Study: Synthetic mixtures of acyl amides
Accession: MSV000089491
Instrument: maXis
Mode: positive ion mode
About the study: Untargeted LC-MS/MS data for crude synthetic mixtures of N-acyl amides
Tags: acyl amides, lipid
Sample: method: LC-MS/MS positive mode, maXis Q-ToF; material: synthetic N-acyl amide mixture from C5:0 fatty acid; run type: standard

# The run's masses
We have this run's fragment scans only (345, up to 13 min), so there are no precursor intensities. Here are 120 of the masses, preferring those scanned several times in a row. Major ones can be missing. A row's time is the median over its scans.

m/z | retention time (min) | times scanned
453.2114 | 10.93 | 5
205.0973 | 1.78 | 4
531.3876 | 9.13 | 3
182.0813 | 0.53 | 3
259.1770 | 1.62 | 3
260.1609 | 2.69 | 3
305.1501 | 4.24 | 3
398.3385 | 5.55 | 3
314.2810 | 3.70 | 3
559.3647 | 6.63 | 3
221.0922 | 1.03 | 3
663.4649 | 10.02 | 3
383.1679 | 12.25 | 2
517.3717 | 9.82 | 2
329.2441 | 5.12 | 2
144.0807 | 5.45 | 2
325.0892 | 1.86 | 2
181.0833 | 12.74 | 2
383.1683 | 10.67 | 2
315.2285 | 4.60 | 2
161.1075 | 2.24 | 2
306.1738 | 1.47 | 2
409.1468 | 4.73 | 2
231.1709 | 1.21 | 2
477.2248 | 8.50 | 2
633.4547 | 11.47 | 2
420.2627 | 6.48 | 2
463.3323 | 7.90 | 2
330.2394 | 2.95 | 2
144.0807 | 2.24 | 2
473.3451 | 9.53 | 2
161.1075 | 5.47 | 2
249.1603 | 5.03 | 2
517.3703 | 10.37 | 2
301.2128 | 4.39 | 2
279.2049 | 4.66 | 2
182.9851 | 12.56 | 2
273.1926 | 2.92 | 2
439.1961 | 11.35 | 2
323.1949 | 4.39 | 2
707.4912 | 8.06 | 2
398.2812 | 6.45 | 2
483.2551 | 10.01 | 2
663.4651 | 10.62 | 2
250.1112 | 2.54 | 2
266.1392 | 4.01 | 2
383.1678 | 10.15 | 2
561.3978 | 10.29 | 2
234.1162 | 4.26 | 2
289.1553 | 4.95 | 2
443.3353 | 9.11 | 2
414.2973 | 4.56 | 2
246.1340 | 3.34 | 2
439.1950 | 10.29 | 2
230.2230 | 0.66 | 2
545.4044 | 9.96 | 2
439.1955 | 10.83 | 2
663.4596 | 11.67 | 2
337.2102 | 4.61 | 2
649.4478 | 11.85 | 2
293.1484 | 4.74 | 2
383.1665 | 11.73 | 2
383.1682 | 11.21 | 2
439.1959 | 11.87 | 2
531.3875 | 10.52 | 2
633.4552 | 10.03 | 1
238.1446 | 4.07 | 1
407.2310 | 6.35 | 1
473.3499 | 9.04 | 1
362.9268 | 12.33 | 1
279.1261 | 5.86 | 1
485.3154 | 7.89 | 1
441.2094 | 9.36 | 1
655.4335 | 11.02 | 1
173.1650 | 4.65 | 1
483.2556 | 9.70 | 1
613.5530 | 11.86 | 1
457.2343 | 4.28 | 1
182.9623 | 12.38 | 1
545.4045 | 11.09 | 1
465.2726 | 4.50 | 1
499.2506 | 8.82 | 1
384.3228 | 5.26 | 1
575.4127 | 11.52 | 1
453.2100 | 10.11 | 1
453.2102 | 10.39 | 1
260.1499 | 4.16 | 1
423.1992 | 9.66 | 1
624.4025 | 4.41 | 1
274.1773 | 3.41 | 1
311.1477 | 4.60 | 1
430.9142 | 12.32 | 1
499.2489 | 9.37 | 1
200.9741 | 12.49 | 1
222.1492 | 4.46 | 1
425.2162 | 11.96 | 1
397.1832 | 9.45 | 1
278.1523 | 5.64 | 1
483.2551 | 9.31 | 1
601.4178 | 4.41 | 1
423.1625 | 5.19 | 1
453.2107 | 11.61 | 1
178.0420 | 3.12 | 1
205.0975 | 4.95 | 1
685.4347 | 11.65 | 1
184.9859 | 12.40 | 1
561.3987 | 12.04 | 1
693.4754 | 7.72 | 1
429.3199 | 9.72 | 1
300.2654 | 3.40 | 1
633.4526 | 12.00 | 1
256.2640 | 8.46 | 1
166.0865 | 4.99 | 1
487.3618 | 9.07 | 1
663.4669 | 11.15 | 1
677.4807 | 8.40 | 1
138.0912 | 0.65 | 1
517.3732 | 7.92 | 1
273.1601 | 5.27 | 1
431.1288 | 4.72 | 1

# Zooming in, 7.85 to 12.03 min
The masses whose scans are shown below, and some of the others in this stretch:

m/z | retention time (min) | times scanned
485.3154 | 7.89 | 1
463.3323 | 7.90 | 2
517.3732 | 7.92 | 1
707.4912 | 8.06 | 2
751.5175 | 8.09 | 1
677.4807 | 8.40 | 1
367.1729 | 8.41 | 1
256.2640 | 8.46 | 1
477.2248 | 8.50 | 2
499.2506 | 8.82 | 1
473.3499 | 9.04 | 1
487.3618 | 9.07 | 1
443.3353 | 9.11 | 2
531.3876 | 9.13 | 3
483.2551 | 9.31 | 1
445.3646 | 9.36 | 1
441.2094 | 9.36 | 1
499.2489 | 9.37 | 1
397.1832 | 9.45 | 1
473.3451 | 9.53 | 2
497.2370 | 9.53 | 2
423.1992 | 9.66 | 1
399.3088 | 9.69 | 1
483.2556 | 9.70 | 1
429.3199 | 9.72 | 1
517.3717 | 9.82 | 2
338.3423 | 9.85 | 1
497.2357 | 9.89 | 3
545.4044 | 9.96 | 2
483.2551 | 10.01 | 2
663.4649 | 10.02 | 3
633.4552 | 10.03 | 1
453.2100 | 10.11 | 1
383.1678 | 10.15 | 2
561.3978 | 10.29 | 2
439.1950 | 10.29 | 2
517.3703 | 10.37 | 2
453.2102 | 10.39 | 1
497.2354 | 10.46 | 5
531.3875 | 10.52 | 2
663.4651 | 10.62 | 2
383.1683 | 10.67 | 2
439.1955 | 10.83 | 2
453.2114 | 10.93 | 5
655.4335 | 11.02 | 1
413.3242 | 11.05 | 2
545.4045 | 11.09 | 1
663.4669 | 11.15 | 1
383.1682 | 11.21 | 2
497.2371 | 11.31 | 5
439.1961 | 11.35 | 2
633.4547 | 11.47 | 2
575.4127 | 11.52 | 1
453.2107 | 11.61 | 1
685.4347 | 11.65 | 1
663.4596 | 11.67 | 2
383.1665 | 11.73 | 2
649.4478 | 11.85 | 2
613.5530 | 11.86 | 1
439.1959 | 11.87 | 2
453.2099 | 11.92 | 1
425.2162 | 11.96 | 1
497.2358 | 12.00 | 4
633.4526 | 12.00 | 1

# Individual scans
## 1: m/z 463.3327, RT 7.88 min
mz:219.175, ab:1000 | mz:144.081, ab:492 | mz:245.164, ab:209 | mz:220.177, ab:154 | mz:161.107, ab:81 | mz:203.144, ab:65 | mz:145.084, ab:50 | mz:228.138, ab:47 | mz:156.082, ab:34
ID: Ion formula C30H43N2O2+; adduct and structure open.
Peak assignments: m/z 144.081 C10H10N+; m/z 161.107 C10H13N2+; m/z 203.144 C14H19O+; m/z 219.175 C15H23O+; m/z 228.138 C15H18NO+; m/z 245.164 C15H21N2O+

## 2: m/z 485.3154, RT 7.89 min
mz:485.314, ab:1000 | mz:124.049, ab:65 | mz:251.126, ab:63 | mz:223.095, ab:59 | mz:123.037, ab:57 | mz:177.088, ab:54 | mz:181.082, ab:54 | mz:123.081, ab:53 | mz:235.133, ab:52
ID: Ion formula C30H42N2NaO2+; adduct and structure open. Another ion of the same compound would help confirm this.

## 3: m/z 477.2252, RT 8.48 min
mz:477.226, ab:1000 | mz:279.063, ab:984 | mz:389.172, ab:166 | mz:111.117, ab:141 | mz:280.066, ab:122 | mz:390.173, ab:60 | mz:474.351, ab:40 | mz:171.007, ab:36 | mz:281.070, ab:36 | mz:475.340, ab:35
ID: [M+Na]+ of C27H34O6; a weak lead is CC(C)C(=O)OCC(C)(C)C(OC(=O)c1ccccc1C(=O)OCc1ccccc1)C(C)C or something close to it.
Peak assignments: m/z 111.117 C8H15+; m/z 279.063 C15H12NaO4+ (C12H22O2 lost); m/z 389.172 C23H26NaO4+ (C4H8O2 lost); m/z 477.226 C27H34NaO6+ (precursor)

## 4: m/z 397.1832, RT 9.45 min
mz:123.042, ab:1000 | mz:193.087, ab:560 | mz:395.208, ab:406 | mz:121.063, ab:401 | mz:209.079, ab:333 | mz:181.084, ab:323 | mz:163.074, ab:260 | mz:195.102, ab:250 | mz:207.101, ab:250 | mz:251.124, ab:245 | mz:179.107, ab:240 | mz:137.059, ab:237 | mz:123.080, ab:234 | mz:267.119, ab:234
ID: Losses from the precursor: C6H10O4 to 251.124. Fragments with one fitting formula: 123.080 C8H11O+. No confident formula. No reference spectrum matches.

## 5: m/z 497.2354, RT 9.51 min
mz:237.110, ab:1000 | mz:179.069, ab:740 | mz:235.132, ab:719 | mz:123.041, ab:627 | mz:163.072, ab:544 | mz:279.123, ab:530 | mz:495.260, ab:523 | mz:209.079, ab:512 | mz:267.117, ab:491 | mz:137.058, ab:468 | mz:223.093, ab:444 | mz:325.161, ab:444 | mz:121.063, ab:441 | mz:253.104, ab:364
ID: No confident formula. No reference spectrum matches.

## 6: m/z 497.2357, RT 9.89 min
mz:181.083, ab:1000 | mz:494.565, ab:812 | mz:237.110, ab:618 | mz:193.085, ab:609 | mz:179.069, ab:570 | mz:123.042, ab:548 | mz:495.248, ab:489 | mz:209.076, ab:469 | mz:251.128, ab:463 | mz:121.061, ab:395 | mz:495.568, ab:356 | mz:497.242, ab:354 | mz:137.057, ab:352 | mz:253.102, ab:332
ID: No confident formula. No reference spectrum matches.

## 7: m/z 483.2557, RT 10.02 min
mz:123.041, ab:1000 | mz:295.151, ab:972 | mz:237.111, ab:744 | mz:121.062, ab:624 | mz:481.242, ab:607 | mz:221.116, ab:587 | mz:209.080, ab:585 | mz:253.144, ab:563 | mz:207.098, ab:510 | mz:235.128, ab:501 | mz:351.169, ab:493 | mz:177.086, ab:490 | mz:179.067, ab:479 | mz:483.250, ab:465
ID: No confident formula. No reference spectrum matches.

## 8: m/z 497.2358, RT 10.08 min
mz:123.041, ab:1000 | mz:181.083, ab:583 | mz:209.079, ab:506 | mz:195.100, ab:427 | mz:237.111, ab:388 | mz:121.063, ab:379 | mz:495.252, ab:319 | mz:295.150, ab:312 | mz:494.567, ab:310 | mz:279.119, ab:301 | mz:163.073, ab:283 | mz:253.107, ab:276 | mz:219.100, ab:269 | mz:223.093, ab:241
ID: Best ion formula, uncertain: C23H38NaO10+.
Peak assignments: m/z 121.063 C6H10NaO+; m/z 163.073 C8H12NaO2+; m/z 181.083 C8H14NaO3+; m/z 209.079 C9H14NaO4+; m/z 219.100 C11H16NaO3+; m/z 237.111 C13H17O4+; m/z 253.107 C13H17O5+

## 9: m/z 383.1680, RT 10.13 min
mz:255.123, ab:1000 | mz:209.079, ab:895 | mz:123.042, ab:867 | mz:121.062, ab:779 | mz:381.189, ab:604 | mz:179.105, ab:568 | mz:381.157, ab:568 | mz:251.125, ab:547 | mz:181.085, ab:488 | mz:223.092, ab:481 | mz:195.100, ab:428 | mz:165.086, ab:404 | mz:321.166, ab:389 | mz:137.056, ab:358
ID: C17H28NaO8+; most likely C17H28O8 as [M+Na]+. No structure assigned. This scan alone may not settle the call.
Peak assignments: m/z 121.062 C6H10NaO+; m/z 181.085 C10H13O3+; m/z 195.100 C9H16NaO3+ (C8H12O5 lost); m/z 209.079 C9H14NaO4+ (C8H14O4 lost); m/z 251.125 C12H20NaO4+ (C5H8O4 lost); m/z 255.123 C13H19O5+ (C4H9NaO3 lost)

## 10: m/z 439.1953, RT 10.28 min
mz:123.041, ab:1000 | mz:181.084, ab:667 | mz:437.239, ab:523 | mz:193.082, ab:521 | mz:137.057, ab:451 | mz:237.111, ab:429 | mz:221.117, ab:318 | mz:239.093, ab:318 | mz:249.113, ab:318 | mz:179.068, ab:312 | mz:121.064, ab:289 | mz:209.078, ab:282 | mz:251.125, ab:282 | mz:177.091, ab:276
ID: No confident formula. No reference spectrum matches.

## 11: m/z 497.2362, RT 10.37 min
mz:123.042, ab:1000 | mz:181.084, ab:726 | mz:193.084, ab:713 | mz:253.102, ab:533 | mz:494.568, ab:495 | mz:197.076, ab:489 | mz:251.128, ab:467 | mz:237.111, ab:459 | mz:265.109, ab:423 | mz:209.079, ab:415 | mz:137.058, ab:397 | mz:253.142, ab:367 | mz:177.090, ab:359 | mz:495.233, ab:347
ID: Best ion formula, uncertain: C23H38NaO10+. This scan alone may not settle the call.

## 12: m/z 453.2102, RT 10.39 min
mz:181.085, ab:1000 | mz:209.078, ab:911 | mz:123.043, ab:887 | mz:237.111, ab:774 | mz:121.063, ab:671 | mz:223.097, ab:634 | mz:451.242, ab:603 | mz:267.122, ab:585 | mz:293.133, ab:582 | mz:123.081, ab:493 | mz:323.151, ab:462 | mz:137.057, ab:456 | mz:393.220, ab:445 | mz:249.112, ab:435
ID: Best ion formula, uncertain: C21H34NaO9+.
Peak assignments: m/z 121.063 C6H10NaO+; m/z 123.081 C8H11O+; m/z 137.057 C6H10NaO2+; m/z 181.085 C10H13O3+; m/z 209.078 C9H14NaO4+; m/z 223.097 C12H15O4+; m/z 249.112 C14H17O4+; m/z 267.122 C14H19O5+ (C7H15NaO4 lost)

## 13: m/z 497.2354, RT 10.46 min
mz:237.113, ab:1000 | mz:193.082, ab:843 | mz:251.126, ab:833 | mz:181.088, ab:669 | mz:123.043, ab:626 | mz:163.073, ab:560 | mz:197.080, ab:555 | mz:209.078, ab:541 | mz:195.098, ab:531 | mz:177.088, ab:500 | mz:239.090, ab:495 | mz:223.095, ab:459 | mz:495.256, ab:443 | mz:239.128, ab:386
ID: Best ion formula, uncertain: C23H38NaO10+. This scan alone may not settle the call.

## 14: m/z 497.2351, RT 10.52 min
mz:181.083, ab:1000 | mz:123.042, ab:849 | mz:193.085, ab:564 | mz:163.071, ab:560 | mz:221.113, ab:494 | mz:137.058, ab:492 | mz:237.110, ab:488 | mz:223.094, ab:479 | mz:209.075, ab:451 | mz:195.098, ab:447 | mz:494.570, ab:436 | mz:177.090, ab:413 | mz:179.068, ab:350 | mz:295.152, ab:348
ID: C23H38NaO10+; most likely C23H38O10 as [M+Na]+. No structure assigned. This scan alone may not settle the call.
Peak assignments: m/z 137.058 C6H10NaO2+; m/z 177.090 C11H13O2+; m/z 179.068 C8H12NaO3+; m/z 181.083 C8H14NaO3+; m/z 195.098 C9H16NaO3+; m/z 223.094 C10H16NaO4+; m/z 237.110 C11H18NaO4+; m/z 295.152 C14H24NaO5+

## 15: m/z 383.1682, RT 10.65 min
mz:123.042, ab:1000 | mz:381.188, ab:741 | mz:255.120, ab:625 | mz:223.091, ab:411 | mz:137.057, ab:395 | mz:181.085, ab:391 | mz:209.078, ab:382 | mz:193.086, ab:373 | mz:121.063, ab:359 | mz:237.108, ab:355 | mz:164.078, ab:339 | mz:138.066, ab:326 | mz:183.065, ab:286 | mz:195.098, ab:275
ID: C17H28NaO8+; most likely C17H28O8 as [M+Na]+. No structure assigned. This scan alone may not settle the call.
Peak assignments: m/z 121.063 C6H10NaO+; m/z 137.057 C6H10NaO2+; m/z 183.065 C9H11O4+; m/z 193.086 C11H13O3+; m/z 195.098 C9H16NaO3+ (C8H12O5 lost); m/z 209.078 C9H14NaO4+ (C8H14O4 lost); m/z 255.120 C11H20NaO5+ (C6H8O3 lost)

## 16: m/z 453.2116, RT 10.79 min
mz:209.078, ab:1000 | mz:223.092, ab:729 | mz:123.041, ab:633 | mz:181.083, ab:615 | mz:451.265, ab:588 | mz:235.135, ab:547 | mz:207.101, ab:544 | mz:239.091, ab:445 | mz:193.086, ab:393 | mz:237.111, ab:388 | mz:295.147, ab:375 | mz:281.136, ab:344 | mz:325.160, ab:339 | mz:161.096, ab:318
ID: Best ion formula, uncertain: C21H34NaO9+. This scan alone may not settle the call.
Peak assignments: m/z 161.096 C11H13O+; m/z 181.083 C8H14NaO3+; m/z 193.086 C11H13O3+; m/z 207.101 C12H15O3+; m/z 209.078 C9H14NaO4+; m/z 237.111 C11H18NaO4+; m/z 239.091 C12H15O5+; m/z 281.136 C13H22NaO5+ (C8H12O4 lost)

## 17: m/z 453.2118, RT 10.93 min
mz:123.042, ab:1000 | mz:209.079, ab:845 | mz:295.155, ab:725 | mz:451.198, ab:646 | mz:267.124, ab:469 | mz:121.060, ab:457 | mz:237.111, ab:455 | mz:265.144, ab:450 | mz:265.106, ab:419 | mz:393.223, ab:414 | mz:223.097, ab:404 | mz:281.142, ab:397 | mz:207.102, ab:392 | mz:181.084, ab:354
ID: Best ion formula, uncertain: C21H34NaO9+. This scan alone may not settle the call.
Peak assignments: m/z 181.084 C8H14NaO3+; m/z 207.102 C12H15O3+; m/z 209.079 C9H14NaO4+; m/z 223.097 C12H15O4+; m/z 237.111 C11H18NaO4+; m/z 265.144 C15H21O4+ (C6H13NaO5 lost); m/z 295.155 C16H23O5+ (C5H11NaO4 lost)

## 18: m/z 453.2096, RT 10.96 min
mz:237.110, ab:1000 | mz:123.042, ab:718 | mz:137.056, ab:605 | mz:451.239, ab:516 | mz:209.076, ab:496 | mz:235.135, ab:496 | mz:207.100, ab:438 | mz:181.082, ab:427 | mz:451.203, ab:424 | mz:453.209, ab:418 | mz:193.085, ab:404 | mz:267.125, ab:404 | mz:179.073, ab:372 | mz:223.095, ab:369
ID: Best ion formula, uncertain: C21H34NaO9+. This scan alone may not settle the call.

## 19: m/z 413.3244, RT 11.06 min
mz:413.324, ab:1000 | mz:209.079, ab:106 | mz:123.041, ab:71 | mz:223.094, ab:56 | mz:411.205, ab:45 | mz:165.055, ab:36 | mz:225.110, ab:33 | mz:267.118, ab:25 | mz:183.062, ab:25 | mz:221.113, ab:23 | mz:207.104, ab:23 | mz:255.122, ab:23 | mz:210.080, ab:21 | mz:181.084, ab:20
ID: Formula candidates: C22H46NaO5+ 0.08. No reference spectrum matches.

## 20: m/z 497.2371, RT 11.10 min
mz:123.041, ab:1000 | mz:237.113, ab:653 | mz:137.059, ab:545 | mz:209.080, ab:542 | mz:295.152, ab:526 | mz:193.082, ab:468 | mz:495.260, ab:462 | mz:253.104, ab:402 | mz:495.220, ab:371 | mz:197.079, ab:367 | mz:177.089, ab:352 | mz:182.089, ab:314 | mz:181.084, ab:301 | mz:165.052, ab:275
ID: C23H38NaO10+; most likely C23H38O10 as [M+Na]+. No structure assigned.
Peak assignments: m/z 165.052 C7H10NaO3+; m/z 177.089 C9H14NaO2+; m/z 181.084 C8H14NaO3+; m/z 197.079 C8H14NaO4+; m/z 237.113 C13H17O4+; m/z 253.104 C11H18NaO5+; m/z 295.152 C14H24NaO5+

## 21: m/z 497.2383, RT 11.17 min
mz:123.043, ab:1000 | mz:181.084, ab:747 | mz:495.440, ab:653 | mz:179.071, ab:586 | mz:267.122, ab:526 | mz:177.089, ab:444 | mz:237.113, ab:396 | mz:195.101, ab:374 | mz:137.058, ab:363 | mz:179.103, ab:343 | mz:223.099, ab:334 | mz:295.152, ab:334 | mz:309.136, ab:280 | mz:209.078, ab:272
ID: C23H38NaO10+; most likely C23H38O10 as [M+Na]+. No structure assigned. This scan alone may not settle the call.
Peak assignments: m/z 177.089 C9H14NaO2+; m/z 179.071 C10H11O3+; m/z 181.084 C8H14NaO3+; m/z 195.101 C11H15O3+; m/z 209.078 C9H14NaO4+; m/z 237.113 C13H17O4+; m/z 295.152 C14H24NaO5+

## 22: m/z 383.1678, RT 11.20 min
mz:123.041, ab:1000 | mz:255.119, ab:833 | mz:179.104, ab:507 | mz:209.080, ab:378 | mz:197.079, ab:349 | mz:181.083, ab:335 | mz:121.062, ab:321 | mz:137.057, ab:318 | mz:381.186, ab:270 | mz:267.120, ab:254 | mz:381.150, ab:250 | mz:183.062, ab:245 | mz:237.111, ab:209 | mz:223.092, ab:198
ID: C17H28NaO8+; most likely C17H28O8 as [M+Na]+. No structure assigned.
Peak assignments: m/z 121.062 C6H10NaO+; m/z 137.057 C6H10NaO2+; m/z 179.104 C9H16NaO2+; m/z 181.083 C8H14NaO3+; m/z 183.062 C7H12NaO4+; m/z 197.079 C8H14NaO4+ (C9H14O4 lost); m/z 267.120 C12H20NaO5+ (C5H8O3 lost)

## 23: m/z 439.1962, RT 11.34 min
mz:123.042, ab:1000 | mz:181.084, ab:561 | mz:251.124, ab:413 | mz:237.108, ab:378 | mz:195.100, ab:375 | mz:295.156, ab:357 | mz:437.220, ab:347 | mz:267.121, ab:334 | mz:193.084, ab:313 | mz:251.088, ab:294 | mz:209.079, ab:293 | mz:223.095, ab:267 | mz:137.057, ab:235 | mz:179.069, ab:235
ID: No confident formula. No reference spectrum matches.

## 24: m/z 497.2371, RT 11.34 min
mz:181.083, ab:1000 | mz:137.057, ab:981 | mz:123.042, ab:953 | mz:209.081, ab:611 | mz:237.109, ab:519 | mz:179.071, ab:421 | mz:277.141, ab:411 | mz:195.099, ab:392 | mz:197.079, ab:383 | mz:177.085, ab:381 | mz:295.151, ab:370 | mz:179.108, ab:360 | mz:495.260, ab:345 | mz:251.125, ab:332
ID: Best ion formula, uncertain: C23H38NaO10+.
Peak assignments: m/z 137.057 C6H10NaO2+; m/z 179.071 C10H11O3+; m/z 181.083 C8H14NaO3+; m/z 195.099 C9H16NaO3+; m/z 197.079 C8H14NaO4+; m/z 209.081 C11H13O4+; m/z 237.109 C11H18NaO4+; m/z 251.125 C12H20NaO4+; m/z 277.141 C14H22NaO4+; m/z 295.151 C14H24NaO5+

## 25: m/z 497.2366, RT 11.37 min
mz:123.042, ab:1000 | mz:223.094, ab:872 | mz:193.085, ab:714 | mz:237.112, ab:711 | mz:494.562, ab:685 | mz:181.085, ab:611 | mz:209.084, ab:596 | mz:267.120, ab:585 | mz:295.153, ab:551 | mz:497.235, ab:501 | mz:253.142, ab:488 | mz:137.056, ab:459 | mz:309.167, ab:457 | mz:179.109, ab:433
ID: Best ion formula, uncertain: C23H38NaO10+. This scan alone may not settle the call.
Peak assignments: m/z 193.085 C11H13O3+; m/z 223.094 C10H16NaO4+; m/z 237.112 C13H17O4+; m/z 267.120 C12H20NaO5+; m/z 295.153 C16H23O5+; m/z 309.167 C15H26NaO5+ (C8H12O5 lost); m/z 497.235 C23H38NaO10+ (precursor)

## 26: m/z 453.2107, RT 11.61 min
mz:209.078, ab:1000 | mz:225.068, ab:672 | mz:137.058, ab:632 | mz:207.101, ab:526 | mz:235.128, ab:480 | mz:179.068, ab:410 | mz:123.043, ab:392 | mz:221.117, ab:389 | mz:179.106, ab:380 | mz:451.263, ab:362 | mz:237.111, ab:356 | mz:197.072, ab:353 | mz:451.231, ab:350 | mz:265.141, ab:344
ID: Best ion formula, uncertain: C21H34NaO9+. This scan alone may not settle the call.
Peak assignments: m/z 137.058 C6H10NaO2+; m/z 179.068 C8H12NaO3+; m/z 207.101 C12H15O3+; m/z 209.078 C9H14NaO4+; m/z 221.117 C13H17O3+; m/z 237.111 C13H17O4+; m/z 265.141 C13H22NaO4+ (C8H12O5 lost)

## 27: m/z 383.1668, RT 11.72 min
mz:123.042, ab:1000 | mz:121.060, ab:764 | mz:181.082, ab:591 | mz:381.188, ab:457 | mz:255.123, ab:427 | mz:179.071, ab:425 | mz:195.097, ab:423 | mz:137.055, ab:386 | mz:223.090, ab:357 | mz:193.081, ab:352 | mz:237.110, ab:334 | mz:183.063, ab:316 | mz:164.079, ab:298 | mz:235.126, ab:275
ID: Best ion formula, uncertain: C17H28NaO8+. This scan alone may not settle the call.

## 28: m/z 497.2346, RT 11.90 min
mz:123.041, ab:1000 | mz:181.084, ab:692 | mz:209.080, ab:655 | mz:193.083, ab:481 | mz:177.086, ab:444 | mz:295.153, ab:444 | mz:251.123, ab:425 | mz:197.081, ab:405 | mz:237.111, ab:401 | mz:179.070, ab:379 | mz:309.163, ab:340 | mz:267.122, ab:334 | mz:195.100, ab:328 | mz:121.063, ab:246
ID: C23H38NaO10+; most likely C23H38O10 as [M+Na]+. No structure assigned. This scan alone may not settle the call.
Peak assignments: m/z 179.070 C10H11O3+; m/z 181.084 C8H14NaO3+; m/z 193.083 C9H14NaO3+; m/z 195.100 C9H16NaO3+; m/z 197.081 C10H13O4+; m/z 209.080 C11H13O4+; m/z 267.122 C14H19O5+; m/z 295.153 C16H23O5+

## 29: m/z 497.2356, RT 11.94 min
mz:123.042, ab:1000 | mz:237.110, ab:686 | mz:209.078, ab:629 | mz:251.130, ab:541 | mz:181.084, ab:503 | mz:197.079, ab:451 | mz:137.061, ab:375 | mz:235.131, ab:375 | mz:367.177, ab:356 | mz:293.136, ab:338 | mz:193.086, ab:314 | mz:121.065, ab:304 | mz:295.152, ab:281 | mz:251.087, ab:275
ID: C23H38NaO10+; most likely C23H38O10 as [M+Na]+. No structure assigned. This scan alone may not settle the call.
Peak assignments: m/z 121.065 C8H9O+; m/z 181.084 C8H14NaO3+; m/z 193.086 C11H13O3+; m/z 197.079 C8H14NaO4+; m/z 209.078 C9H14NaO4+; m/z 235.131 C12H20NaO3+; m/z 237.110 C11H18NaO4+; m/z 293.136 C14H22NaO5+; m/z 295.152 C14H24NaO5+

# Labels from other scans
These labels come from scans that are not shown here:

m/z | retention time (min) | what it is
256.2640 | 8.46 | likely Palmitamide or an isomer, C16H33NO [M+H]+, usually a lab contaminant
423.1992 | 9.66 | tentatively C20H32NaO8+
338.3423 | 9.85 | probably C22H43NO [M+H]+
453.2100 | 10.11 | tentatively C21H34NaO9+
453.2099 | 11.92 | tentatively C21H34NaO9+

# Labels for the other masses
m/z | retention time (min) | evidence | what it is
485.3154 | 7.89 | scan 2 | probably C30H42N2NaO2+
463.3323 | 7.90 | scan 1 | C30H43N2O2+
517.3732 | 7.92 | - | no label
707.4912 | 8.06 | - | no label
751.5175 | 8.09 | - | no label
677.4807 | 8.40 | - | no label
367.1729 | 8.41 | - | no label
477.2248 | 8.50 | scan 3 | tentatively CC(C)C(=O)OCC(C)(C)C(OC(=O)c1ccccc1C(=O)OCc1ccccc1)C(C)C or an isomer, C27H34O6 [M+Na]+, usually a lab contaminant
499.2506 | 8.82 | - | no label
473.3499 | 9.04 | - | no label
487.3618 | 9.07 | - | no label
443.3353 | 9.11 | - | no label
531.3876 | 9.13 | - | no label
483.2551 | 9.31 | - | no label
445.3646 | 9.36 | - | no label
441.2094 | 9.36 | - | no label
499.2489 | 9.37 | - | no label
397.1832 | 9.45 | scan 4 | no label
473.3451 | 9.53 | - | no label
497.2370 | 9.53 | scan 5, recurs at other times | no label (perhaps background, or a peak's tail)
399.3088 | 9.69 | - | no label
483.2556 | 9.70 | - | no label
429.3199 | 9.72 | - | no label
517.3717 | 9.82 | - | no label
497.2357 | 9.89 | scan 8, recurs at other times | tentatively C23H38NaO10+ (perhaps background, or a peak's tail)
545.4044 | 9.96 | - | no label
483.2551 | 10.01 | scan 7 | no label
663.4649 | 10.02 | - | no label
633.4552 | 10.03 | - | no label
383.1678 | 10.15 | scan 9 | probably C17H28O8 [M+Na]+
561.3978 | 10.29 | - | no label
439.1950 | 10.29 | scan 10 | no label
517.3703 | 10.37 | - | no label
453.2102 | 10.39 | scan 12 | tentatively C21H34NaO9+
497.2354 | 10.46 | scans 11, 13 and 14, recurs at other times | probably C23H38O10 [M+Na]+ (perhaps background, or a peak's tail)
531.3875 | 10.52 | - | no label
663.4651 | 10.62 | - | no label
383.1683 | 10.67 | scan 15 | probably C17H28O8 [M+Na]+
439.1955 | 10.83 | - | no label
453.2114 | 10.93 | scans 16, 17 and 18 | tentatively C21H34NaO9+
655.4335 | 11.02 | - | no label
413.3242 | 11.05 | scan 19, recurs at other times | no label (perhaps background, or a peak's tail)
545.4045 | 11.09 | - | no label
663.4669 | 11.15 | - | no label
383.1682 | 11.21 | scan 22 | probably C17H28O8 [M+Na]+
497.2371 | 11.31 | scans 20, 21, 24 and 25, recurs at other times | probably C23H38O10 [M+Na]+ (perhaps background, or a peak's tail)
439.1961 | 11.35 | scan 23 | no label
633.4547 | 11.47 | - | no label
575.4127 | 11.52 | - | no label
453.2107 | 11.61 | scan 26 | tentatively C21H34NaO9+
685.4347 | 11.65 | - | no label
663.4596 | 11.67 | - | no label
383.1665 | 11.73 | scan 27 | tentatively C17H28NaO8+
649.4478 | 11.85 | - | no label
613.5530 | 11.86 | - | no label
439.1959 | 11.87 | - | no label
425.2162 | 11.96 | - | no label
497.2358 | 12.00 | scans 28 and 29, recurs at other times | probably C23H38O10 [M+Na]+ (perhaps background, or a peak's tail)
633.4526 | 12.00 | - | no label